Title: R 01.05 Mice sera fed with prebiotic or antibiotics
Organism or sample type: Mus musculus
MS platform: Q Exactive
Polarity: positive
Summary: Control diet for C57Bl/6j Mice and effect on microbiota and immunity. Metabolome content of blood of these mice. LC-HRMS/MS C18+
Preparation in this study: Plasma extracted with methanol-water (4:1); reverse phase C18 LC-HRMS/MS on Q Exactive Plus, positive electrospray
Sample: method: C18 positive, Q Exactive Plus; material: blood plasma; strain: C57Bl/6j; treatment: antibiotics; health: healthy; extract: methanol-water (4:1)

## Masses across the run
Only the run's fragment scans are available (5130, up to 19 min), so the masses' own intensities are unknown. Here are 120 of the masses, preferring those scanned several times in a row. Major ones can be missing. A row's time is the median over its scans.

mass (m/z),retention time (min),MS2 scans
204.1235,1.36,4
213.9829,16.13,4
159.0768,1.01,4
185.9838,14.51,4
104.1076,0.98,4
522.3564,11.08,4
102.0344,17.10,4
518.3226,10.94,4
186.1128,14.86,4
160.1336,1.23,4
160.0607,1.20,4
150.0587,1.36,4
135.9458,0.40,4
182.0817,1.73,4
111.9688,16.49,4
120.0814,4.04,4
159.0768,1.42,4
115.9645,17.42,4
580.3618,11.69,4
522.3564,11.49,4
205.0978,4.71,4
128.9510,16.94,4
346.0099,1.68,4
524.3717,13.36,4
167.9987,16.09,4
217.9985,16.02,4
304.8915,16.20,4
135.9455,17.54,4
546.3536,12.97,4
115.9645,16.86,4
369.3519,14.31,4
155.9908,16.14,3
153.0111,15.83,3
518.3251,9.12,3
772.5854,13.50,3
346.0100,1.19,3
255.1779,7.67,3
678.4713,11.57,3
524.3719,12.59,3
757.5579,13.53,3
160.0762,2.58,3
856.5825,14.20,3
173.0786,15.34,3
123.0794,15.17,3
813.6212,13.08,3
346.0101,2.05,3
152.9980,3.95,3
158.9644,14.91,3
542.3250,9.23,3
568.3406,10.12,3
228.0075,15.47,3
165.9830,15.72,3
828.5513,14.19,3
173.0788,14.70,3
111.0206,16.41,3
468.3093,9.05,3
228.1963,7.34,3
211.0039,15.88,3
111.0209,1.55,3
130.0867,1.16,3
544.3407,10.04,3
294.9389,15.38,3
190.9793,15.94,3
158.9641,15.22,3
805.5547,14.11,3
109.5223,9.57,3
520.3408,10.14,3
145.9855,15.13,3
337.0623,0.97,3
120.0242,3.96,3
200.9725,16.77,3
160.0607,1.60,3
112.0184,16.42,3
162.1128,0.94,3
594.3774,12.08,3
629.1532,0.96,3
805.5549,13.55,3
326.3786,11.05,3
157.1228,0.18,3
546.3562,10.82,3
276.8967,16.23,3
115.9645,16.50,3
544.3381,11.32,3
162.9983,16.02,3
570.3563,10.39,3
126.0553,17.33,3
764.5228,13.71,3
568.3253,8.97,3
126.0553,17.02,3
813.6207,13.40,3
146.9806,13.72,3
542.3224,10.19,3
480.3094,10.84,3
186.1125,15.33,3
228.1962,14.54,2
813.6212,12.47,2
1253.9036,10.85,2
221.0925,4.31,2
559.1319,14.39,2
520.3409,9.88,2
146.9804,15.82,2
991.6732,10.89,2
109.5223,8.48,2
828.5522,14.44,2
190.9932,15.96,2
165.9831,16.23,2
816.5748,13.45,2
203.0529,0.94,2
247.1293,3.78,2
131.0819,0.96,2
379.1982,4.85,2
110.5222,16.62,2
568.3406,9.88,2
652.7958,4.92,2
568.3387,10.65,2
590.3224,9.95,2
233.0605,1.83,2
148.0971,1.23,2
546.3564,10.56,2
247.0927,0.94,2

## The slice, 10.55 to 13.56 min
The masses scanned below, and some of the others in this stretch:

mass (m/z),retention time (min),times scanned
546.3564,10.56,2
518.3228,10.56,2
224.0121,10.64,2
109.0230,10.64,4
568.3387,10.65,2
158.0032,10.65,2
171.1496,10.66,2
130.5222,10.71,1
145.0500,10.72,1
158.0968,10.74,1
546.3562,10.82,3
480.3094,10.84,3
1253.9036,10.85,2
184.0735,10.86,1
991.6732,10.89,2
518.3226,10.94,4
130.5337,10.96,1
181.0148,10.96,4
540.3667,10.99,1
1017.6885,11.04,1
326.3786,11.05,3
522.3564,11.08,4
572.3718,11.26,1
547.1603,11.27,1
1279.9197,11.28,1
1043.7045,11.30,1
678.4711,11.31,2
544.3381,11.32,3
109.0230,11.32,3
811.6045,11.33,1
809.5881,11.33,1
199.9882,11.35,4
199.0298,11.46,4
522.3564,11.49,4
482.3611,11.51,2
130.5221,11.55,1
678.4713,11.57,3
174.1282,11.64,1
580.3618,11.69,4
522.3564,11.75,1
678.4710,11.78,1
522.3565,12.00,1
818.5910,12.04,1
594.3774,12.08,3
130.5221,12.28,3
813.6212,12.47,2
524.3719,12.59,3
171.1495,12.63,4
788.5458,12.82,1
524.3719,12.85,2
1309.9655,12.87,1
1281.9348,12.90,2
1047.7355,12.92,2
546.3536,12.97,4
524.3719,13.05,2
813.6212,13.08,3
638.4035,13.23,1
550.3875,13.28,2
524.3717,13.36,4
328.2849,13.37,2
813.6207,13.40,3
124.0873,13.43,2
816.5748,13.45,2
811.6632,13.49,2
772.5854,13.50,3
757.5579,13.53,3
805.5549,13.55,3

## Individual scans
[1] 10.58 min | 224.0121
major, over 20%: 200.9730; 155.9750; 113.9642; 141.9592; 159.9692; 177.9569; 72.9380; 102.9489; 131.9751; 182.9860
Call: Reads as inorganic or metal-containing ion. Confidence 0.80.

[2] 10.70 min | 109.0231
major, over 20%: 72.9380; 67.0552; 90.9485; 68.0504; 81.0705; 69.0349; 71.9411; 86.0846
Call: Reads as inorganic or metal-containing ion. A better scan would help confirm this. Confidence 0.78.

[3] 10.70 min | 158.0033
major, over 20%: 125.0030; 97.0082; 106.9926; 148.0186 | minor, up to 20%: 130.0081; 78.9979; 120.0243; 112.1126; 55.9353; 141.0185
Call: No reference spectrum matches. No confident formula. Neutral losses: CO to 130.0081.

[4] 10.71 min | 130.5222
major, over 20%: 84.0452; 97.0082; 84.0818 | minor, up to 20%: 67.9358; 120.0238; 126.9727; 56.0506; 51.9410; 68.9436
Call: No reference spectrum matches. No confident formula.

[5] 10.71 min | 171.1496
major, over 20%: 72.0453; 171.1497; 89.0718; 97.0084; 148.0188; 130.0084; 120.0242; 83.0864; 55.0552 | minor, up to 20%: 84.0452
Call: Ion C9H19N2O+, likely [M+H]+ of C9H18N2O; structure open. Confidence 0.79.
Ranked candidates for C9H18N2O [M+H]+:
- 3-Cyclohexyl-1,1-dimethylurea, CN(C)C(=O)NC1CCCCC1 (0.43)
- not listed (0.57)
Assigned peaks:
- 55.0552 = C4H7+
- 72.0453 = C3H6NO+ loss of C6H13N
- 83.0864 = C6H11+ loss of C3H8N2O
- 84.0452 = C4H6NO+ loss of C5H13N
- 89.0718 = C3H9N2O+ loss of C6H10
- 171.1497 = C9H19N2O+ (precursor)

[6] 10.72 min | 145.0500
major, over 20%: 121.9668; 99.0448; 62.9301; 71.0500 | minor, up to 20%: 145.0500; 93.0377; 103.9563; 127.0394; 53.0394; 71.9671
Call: Composition C6H9O4+; not identified further. Some main peaks are unassigned, so the spectrum may be mixed.

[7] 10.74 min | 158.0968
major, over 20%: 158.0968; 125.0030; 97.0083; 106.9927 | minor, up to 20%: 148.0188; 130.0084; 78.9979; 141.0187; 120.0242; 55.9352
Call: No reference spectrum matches. No confident formula.

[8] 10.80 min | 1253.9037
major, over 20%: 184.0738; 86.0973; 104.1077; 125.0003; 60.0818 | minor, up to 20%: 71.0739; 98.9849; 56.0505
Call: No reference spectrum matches. No confident formula. By mass alone: 104.1077 C5H14NO+, 86.0973 C5H12N+, 60.0818 C3H10N+. Commonly read as 104.1077 (choline), though other structures fit.

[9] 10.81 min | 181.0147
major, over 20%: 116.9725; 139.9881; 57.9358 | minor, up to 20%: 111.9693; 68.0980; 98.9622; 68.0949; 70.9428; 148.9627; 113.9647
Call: Reads as inorganic or metal-containing ion. Confidence 0.80.

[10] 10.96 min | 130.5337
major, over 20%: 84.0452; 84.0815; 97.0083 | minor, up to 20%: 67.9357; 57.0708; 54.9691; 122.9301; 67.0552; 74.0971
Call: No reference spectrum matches. No confident formula.

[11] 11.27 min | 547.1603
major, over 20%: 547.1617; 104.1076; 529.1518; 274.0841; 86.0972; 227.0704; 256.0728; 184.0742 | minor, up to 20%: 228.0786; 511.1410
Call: Possibly a dimer of the ion at 274.0841. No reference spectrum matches. No confident formula. Neutral losses: H2O to 529.1518, 2 H2O to 511.1410. By mass alone: 104.1076 C5H14NO+, 86.0972 C5H12N+. Commonly read as 104.1076 (choline), though other structures fit.

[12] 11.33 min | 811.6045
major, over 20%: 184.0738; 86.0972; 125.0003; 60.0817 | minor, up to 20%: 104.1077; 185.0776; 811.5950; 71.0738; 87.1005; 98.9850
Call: Probably PC 38:4, C46H84NO8P, as [M+H]+. What was isolated is the M+1 isotope of that ion. Confidence 0.86.

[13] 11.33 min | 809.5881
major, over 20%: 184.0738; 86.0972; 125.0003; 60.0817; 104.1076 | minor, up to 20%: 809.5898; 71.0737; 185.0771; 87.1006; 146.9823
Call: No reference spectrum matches. No confident formula. By mass alone: 104.1076 C5H14NO+, 86.0972 C5H12N+, 60.0817 C3H10N+. Commonly read as 104.1076 (choline), though other structures fit.

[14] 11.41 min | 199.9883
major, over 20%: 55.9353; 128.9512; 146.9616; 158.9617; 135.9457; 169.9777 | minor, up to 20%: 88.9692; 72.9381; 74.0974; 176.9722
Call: Reads as inorganic or metal-containing ion. Confidence 0.80.

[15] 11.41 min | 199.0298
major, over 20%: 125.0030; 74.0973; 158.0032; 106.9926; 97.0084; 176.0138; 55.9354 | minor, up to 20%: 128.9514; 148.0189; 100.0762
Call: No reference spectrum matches. No confident formula.

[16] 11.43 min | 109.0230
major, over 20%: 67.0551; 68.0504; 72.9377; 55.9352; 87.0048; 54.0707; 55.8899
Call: Reads as inorganic or metal-containing ion. A better scan would help confirm this. Confidence 0.78.

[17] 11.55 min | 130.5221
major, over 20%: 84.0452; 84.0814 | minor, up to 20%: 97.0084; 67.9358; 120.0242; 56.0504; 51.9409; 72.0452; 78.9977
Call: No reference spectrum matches. No confident formula.

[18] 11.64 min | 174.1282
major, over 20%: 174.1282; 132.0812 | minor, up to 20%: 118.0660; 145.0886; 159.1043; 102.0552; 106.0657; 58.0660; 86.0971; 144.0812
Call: [M+H]+ of C12H15N, probably 2,2,4-Trimethyl-1,2-dihydroquinoline, CC1=CC(C)(C)Nc2ccccc21. Confidence 0.81.
Ranked candidates for C12H15N [M+H]+:
- 2,2,4-Trimethyl-1,2-dihydroquinoline, CC1=CC(C)(C)Nc2ccccc21 (0.81)
- not listed (0.19)
Assigned peaks:
- 58.0660 = C3H8N+
- 86.0971 = C5H12N+ loss of C7H4
- 106.0657 = C7H8N+ loss of C5H8
- 118.0660 = C8H8N+ loss of C4H8
- 132.0812 = C9H10N+ loss of C3H6
- 144.0812 = C10H10N+ loss of C2H6
- 145.0886 = C10H11N+•
- 159.1043 = C11H13N+•
- 174.1282 = C12H16N+ (precursor)

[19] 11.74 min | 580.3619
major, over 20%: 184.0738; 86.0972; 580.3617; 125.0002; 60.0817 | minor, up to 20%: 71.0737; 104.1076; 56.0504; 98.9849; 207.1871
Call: Ion C28H55NO9P+, likely [M+H]+ of C28H54NO9P; structure open. Confidence 0.78. Class: Glycerophospholipids.
Assigned peaks:
- 56.0504 = C3H6N+
- 60.0817 = C3H10N+
- 86.0972 = C5H12N+
- 104.1076 = C5H14NO+
- 125.0002 = C2H6O4P+
- 184.0738 = C5H15NO4P+
- 580.3617 = C28H55NO9P+ (precursor)

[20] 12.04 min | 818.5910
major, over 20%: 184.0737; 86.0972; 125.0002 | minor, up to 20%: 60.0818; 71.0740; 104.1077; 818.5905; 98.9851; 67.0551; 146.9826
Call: A weak lead: PC 36:2;O2, C44H84NO10P, [M+H]+. Confidence 0.68.
Assigned peaks:
- 60.0818 = C3H10N+
- 86.0972 = C5H12N+
- 104.1077 = C5H14NO+
- 125.0002 = C2H6O4P+
- 184.0737 = C5H15NO4P+
- 818.5905 = C44H85NO10P+ (precursor)

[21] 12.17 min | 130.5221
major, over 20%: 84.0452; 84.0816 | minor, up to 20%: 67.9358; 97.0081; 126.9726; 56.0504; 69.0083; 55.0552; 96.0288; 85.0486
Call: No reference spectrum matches. No confident formula.

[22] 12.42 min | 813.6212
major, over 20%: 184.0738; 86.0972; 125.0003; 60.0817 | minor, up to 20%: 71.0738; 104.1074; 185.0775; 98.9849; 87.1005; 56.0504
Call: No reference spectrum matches. No confident formula. By mass alone: 104.1074 C5H14NO+, 86.0972 C5H12N+, 60.0817 C3H10N+.

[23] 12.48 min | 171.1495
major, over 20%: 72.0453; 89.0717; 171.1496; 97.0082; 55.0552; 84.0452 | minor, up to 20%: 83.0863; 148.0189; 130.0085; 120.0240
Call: Ion C9H19N2O+, likely [M+H]+ of C9H18N2O; structure open. Confidence 0.81.
Ranked candidates for C9H18N2O [M+H]+:
- 3-Cyclohexyl-1,1-dimethylurea, CN(C)C(=O)NC1CCCCC1 (0.49)
- not listed (0.51)
Assigned peaks:
- 55.0552 = C4H7+
- 72.0453 = C3H6NO+ loss of C6H13N
- 83.0863 = C6H11+ loss of C3H8N2O
- 84.0452 = C4H6NO+ loss of C5H13N
- 89.0717 = C3H9N2O+ loss of C6H10
- 171.1496 = C9H19N2O+ (precursor)

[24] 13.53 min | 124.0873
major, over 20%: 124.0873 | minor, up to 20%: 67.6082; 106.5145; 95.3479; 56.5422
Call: Ion formula probably C6H10N3+. A better scan would help confirm this.

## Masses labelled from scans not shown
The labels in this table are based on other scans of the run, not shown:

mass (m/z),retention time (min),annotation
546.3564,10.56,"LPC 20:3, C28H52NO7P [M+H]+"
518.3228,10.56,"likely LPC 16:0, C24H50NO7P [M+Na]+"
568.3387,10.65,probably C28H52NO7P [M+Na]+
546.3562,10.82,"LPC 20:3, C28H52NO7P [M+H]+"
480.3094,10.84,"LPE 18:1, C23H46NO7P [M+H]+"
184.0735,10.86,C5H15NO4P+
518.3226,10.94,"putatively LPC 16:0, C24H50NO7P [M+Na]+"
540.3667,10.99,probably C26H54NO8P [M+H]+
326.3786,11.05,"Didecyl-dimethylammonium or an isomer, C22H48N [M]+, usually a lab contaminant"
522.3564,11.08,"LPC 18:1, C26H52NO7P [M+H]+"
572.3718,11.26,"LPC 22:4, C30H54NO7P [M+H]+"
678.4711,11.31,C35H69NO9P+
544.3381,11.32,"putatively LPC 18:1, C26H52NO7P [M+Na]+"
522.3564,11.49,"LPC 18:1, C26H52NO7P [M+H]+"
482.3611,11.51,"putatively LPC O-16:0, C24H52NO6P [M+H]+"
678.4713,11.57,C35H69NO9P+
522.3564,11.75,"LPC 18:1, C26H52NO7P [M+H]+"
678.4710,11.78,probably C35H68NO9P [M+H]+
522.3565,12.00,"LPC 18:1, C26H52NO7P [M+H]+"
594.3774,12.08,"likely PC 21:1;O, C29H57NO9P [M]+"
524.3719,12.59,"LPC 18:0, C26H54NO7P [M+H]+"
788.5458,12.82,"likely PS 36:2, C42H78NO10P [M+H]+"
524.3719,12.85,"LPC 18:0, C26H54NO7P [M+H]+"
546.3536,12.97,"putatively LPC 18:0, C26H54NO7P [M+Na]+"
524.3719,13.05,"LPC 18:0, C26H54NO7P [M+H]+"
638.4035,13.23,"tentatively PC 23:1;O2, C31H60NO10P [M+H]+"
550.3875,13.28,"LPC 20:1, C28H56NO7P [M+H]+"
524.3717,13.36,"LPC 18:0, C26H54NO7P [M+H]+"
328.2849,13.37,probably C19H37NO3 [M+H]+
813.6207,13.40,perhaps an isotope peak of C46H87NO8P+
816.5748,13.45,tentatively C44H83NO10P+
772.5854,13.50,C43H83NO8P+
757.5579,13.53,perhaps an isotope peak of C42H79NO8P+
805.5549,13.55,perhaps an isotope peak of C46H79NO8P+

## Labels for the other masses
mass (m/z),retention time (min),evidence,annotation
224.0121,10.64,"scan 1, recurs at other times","probably an inorganic or metal-containing ion (perhaps background, or a peak's tail)"
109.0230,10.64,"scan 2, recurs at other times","probably an inorganic or metal-containing ion (perhaps background, or a peak's tail)"
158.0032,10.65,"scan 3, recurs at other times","not assigned (perhaps background, or a peak's tail)"
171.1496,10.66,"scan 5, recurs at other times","probably C9H18N2O [M+H]+ (perhaps background, or a peak's tail)"
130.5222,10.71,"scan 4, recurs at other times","not assigned (perhaps background, or a peak's tail)"
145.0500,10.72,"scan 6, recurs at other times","probably C6H9O4+ (the spectrum may be mixed) (perhaps background, or a peak's tail)"
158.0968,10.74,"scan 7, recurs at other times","not assigned (perhaps background, or a peak's tail)"
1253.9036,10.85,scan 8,not assigned
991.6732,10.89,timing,probably [2M+H]+ of the molecule that gives 518.3226 (putatively LPC 16:0)
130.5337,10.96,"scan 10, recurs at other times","not assigned (perhaps background, or a peak's tail)"
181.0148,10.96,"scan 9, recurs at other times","probably an inorganic or metal-containing ion (perhaps background, or a peak's tail)"
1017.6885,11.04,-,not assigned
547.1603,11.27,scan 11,not assigned
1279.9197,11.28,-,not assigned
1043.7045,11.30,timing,probably [2M+H]+ of the molecule that gives 544.3381 (putatively LPC 18:1)
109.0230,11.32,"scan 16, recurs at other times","probably an inorganic or metal-containing ion (perhaps background, or a peak's tail)"
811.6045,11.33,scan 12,perhaps an isotope peak of C46H85NO8P+
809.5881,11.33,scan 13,not assigned
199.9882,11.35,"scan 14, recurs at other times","probably an inorganic or metal-containing ion (perhaps background, or a peak's tail)"
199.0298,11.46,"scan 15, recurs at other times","not assigned (perhaps background, or a peak's tail)"
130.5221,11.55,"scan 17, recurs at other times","not assigned (perhaps background, or a peak's tail)"
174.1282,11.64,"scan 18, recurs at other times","likely 2,2,4-Trimethyl-1,2-dihydroquinoline, C12H15N [M+H]+, usually a lab contaminant (perhaps background, or a peak's tail)"
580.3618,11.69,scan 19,probably C28H54NO9P [M+H]+
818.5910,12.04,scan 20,"tentatively PC 36:2;O2, C44H84NO10P [M+H]+"
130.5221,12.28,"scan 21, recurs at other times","not assigned (perhaps background, or a peak's tail)"
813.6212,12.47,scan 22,not assigned
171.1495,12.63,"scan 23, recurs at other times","probably C9H18N2O [M+H]+ (perhaps background, or a peak's tail)"
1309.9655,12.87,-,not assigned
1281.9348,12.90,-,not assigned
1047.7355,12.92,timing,probably [2M+H]+ of the molecule that gives 524.3719 (LPC 18:0)
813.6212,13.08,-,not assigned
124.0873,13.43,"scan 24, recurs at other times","tentatively C6H10N3+ (perhaps background, or a peak's tail)"
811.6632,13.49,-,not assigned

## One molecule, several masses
- At 10.94 min, 2 masses probably come from one molecule, putatively LPC 16:0 (C24H50NO7P): 518.3226 [M+Na]+ and 991.6732 [2M+H]+.
- At 11.32 min, 2 masses probably come from one molecule, putatively LPC 18:1 (C26H52NO7P): 544.3381 [M+Na]+ and 1043.7045 [2M+H]+.
- At 12.85 min, 2 masses probably come from one molecule, LPC 18:0 (C26H54NO7P): 524.3719 [M+H]+ and 1047.7355 [2M+H]+.